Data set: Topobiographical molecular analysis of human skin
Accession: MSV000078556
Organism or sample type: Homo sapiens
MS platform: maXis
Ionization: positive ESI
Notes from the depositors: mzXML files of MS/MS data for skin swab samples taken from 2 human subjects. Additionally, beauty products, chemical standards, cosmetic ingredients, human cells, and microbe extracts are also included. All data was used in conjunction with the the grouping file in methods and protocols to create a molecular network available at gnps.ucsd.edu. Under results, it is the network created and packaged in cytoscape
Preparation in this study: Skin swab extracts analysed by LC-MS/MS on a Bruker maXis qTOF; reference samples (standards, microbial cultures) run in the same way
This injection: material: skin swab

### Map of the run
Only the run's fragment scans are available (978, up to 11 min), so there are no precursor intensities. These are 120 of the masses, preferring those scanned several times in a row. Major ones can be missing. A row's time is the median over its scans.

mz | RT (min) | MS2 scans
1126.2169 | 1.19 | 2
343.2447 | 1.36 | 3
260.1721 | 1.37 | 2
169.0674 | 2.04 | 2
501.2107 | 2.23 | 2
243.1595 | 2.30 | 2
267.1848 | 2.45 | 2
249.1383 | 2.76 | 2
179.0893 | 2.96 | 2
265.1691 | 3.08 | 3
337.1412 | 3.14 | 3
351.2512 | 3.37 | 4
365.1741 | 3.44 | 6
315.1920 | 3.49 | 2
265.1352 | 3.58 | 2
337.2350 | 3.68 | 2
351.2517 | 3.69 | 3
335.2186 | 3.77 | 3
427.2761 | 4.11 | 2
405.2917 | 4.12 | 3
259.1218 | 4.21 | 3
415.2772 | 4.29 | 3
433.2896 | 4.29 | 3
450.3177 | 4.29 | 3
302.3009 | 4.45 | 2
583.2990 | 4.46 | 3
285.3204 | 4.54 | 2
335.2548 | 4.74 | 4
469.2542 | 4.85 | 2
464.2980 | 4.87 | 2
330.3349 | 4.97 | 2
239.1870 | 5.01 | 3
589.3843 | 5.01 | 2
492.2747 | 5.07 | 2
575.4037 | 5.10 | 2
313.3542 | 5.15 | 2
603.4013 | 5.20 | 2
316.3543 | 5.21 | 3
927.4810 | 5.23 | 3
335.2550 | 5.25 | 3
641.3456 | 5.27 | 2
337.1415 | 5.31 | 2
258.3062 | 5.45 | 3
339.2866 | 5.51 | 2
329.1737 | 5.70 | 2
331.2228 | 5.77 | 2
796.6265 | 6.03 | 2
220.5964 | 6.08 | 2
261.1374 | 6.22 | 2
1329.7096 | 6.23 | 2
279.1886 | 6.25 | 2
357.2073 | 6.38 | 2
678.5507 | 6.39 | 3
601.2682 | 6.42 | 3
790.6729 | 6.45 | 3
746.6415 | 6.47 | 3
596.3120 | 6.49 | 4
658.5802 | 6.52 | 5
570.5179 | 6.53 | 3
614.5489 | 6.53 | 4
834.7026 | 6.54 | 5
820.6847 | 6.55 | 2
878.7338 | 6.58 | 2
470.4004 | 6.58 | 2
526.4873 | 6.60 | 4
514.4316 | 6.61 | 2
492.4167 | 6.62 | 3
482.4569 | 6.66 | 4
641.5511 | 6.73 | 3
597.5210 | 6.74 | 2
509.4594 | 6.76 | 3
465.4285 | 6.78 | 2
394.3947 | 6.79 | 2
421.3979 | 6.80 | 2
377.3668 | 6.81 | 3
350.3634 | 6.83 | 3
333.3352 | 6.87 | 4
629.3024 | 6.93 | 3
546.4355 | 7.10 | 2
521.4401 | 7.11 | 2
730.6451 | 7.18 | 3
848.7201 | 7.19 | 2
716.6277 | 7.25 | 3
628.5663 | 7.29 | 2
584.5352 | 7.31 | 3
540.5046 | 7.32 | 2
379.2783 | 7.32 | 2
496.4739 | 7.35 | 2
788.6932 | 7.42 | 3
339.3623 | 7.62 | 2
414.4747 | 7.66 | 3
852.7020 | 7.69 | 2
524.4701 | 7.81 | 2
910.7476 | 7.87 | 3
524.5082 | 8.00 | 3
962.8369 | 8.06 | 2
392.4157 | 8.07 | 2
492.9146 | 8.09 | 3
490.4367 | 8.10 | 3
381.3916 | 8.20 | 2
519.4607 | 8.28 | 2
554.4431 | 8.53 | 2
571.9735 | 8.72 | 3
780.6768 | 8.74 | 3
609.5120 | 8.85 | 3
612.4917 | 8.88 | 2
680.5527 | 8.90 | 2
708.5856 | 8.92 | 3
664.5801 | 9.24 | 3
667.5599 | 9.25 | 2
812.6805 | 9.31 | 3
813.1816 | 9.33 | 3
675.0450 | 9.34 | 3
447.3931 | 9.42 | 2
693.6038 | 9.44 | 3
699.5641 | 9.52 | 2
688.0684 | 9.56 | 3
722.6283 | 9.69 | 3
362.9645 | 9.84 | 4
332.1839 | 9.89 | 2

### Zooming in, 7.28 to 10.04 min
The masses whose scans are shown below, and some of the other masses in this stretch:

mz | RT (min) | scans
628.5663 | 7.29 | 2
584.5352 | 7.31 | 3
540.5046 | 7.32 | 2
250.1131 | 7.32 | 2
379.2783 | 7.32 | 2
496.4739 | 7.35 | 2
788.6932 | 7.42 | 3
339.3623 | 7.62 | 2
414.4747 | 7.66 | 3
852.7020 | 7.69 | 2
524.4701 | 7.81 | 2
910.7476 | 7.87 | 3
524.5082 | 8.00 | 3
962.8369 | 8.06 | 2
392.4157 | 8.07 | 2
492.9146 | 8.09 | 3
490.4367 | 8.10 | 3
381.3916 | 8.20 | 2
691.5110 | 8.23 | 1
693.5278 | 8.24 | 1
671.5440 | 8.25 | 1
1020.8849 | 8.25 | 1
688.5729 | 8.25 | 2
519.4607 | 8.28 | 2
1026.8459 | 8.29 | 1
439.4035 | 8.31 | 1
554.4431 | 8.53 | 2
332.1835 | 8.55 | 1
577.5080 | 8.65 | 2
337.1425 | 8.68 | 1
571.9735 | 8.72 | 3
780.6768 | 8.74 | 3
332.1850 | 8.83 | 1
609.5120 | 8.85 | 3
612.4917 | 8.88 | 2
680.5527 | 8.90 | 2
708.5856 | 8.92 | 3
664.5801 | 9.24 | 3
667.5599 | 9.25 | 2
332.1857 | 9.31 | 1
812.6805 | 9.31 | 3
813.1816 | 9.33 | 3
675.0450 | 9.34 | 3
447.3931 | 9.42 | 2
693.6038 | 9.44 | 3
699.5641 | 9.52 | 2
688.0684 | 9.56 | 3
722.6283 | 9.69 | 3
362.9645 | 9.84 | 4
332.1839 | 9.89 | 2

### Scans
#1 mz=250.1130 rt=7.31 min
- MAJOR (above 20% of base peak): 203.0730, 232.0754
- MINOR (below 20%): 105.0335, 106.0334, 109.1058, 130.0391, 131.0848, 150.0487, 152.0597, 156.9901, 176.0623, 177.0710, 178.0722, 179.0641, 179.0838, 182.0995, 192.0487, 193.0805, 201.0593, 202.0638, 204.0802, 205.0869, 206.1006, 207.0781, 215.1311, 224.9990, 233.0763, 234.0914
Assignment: Likely metal adduct ion. (p = 0.75)

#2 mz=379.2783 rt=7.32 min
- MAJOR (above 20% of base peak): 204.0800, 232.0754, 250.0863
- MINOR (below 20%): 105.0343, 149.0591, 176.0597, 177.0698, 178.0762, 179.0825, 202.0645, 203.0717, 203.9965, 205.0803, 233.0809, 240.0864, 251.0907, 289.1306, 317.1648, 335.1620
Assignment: Ion formula probably C21H40NaO4+. Another ion of the same compound would help confirm this. Some main peaks are unassigned, so the spectrum may be mixed.

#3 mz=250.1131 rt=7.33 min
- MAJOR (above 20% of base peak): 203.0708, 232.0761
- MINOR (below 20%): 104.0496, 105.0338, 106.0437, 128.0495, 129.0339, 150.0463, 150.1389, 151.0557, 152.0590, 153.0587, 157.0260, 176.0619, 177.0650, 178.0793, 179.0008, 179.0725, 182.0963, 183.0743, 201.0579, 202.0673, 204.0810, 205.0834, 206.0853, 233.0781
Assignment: Likely metal adduct ion. (p = 0.75)

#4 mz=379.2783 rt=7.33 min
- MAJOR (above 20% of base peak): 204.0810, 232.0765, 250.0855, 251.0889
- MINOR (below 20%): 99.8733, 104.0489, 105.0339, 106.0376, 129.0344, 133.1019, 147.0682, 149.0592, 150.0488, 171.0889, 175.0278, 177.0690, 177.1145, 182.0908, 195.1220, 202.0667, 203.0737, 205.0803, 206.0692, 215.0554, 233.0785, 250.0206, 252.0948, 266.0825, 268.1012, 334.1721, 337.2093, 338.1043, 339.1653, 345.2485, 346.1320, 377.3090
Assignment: Ion formula probably C21H40NaO4+. Another ion of the same compound would help confirm this. Some main peaks are unassigned, so the spectrum may be mixed.

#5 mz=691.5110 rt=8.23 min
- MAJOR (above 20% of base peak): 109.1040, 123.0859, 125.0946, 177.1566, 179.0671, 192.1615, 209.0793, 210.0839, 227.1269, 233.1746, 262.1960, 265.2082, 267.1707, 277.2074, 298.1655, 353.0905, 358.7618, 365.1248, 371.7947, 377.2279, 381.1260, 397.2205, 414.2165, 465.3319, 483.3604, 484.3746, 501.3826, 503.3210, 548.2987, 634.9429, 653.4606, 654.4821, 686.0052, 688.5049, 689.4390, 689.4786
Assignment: Ion formula probably C36H71N2O10+. Another ion of the same compound would help confirm this. (p = 0.61)

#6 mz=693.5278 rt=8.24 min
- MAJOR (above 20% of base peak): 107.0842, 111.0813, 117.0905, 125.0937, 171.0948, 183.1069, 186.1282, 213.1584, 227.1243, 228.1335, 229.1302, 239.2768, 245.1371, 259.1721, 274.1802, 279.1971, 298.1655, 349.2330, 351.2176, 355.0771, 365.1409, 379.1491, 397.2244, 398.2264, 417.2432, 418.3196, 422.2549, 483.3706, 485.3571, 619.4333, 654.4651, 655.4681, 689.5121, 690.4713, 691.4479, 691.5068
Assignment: Ion formula probably C39H74NaO8+. Another ion of the same compound would help confirm this.

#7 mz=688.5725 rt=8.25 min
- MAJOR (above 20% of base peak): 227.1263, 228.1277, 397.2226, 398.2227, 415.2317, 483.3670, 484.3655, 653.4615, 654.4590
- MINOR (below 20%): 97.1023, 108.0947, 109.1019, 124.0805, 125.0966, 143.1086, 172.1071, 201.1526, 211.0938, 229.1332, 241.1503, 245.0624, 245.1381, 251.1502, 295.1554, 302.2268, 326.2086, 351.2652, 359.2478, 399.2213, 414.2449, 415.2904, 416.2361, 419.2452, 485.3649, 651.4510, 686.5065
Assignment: Assigned product ions: 326.2086 C21H28NO2+, 227.1263 C12H19O4+, 211.0938 C11H15O4+, 125.0966 C8H13O+. C39H78NO8+; most likely C39H74O8 as [M+NH4]+. No structure assigned. Some main peaks are unassigned, so the spectrum may be mixed.

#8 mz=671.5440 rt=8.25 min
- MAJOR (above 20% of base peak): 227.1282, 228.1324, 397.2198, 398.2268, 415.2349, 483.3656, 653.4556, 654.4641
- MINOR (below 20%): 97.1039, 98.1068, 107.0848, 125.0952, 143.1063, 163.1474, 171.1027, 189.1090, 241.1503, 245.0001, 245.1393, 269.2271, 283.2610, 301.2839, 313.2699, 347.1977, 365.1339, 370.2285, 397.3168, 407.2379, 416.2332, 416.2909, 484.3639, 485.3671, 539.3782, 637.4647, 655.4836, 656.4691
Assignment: Comes out with scan 7, and together they fit one molecule, C39H74O8, as [M+NH4]+ there and [M+H]+ here. The ion is then C39H75O8+.

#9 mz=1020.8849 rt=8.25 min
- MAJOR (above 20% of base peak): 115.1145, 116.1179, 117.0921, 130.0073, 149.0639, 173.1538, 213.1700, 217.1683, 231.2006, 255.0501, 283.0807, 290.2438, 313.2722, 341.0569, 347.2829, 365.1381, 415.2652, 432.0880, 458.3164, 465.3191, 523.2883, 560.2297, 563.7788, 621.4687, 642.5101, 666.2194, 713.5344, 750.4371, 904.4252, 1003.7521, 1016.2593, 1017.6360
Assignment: Ion formula probably C66H118NO6+. This scan alone may not settle the call. (p = 0.72)

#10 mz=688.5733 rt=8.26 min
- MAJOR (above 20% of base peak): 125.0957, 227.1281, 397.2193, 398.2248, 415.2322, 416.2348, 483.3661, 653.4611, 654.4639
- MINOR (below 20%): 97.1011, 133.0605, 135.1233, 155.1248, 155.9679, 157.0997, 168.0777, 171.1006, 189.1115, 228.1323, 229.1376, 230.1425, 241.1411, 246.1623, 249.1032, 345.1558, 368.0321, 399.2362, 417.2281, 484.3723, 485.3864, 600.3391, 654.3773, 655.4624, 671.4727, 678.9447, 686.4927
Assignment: Fragments: 241.1411 C13H21O4+, 227.1281 C12H19O4+, 189.1115 C9H17O4+, 171.1006 C9H15O3+, 157.0997 C12H13+, 125.0957 C8H13O+. C39H78NO8+; most likely C39H74O8 as [M+NH4]+. No structure assigned. Some main peaks are unassigned, so the spectrum may be mixed.

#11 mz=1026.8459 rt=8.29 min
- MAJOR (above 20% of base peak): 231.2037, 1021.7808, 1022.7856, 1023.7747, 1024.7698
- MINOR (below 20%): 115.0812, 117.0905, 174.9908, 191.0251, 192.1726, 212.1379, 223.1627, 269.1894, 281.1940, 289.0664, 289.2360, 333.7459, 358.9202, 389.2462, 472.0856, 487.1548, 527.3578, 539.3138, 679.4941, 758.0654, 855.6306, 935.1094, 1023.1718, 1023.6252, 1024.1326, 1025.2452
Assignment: Assigned ions: 289.2360 C16H33O4+, 281.1940 C13H29O6+, 192.1726 C13H22N+. Ion formula probably C67H112NO6+.

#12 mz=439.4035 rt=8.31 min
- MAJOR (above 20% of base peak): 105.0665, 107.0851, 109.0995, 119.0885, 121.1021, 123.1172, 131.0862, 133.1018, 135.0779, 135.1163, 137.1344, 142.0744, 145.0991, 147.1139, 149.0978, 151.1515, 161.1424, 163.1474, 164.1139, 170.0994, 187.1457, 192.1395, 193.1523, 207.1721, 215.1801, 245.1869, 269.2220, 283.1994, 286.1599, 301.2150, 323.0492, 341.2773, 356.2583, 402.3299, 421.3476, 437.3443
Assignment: Assigned product ions: 215.1801 C16H23+, 145.0991 C11H13+, 135.1163 C10H15+, 123.1172 C9H15+, 109.0995 C8H13+, 107.0851 C8H11+. Ion formula probably C30H51N2+.

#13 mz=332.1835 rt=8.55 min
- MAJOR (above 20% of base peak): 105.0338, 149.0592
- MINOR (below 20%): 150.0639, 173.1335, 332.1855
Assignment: Ion formula probably C19H26NO4+. This scan alone may not settle the call. (p = 0.72)

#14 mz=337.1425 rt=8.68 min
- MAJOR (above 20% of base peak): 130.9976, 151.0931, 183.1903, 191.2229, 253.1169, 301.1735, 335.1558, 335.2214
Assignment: Ion formula probably C19H22NaO4+. Another ion of the same compound would help confirm this.

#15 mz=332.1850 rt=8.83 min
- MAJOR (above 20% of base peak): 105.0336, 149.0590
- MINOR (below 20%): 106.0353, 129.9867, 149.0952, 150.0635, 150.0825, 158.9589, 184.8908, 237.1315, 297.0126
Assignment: Ion formula probably C19H26NO4+. This scan alone may not settle the call. (p = 0.73)

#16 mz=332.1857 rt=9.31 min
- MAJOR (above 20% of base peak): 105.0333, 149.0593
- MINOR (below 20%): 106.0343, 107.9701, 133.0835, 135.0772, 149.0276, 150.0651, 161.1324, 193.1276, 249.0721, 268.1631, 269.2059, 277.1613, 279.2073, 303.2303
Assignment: Ion formula probably C19H26NO4+. This scan alone may not settle the call. (p = 0.70)

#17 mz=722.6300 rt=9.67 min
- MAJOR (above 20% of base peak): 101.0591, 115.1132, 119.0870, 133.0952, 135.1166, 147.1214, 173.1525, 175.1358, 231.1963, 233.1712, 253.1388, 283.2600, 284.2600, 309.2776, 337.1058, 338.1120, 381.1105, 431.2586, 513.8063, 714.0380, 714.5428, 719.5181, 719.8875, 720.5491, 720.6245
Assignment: Assigned ions: 283.2600 C18H35O2+, 173.1525 C10H21O2+. Ion formula probably C44H84NO6+.

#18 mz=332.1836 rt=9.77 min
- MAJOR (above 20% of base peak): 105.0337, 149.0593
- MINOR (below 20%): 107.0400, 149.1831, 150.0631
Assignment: Ion formula probably C19H26NO4+. This scan alone may not settle the call. (p = 0.68)

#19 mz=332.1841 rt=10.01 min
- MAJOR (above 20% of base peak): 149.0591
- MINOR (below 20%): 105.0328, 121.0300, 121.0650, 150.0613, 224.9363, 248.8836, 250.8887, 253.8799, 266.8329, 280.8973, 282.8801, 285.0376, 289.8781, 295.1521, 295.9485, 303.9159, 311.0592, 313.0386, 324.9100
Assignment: Ion formula probably C19H26NO4+. This scan alone may not settle the call. (p = 0.71)

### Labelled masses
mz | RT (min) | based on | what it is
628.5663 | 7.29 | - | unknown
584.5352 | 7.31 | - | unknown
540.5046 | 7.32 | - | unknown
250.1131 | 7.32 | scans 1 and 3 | probably a metal adduct ion
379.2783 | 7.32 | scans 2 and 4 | tentatively C21H40NaO4+ (the spectrum may be mixed)
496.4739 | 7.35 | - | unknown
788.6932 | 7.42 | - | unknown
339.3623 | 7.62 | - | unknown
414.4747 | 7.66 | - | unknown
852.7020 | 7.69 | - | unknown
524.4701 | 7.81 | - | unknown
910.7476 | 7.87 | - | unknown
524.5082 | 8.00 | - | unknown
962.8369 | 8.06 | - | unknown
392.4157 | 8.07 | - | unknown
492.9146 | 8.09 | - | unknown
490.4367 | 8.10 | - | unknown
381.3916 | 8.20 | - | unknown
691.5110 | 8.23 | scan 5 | tentatively C36H71N2O10+
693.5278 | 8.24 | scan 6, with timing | probably [M+Na]+ of the molecule that gives 688.5729 (C39H74O8)
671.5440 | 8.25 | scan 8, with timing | probably [M+H]+ of the molecule that gives 688.5729 (C39H74O8)
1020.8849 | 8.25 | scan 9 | tentatively C66H118NO6+
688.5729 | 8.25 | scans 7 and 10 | probably C39H74O8 [M+NH4]+ (the spectrum may be mixed)
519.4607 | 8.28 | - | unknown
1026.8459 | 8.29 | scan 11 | tentatively C67H112NO6+
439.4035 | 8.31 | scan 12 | tentatively C30H51N2+
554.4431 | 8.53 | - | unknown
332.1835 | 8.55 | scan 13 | tentatively C19H26NO4+
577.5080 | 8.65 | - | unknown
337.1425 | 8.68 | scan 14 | tentatively C19H22NaO4+
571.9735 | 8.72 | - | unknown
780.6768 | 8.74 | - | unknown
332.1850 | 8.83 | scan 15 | tentatively C19H26NO4+
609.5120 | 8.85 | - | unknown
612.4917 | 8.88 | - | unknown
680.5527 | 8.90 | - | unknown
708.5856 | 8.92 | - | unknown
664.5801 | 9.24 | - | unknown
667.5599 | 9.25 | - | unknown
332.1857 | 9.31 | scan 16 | tentatively C19H26NO4+
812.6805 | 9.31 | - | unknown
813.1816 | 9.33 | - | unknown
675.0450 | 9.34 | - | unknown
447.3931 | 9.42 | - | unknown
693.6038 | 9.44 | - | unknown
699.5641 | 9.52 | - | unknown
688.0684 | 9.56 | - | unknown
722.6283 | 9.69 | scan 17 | tentatively C44H84NO6+
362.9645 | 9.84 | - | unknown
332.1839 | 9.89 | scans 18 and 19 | tentatively C19H26NO4+

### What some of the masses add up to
- At 8.25 min, 3 masses probably come from one molecule, C39H74O8: 688.5729 [M+NH4]+, 671.5440 [M+H]+ and 693.5278 [M+Na]+.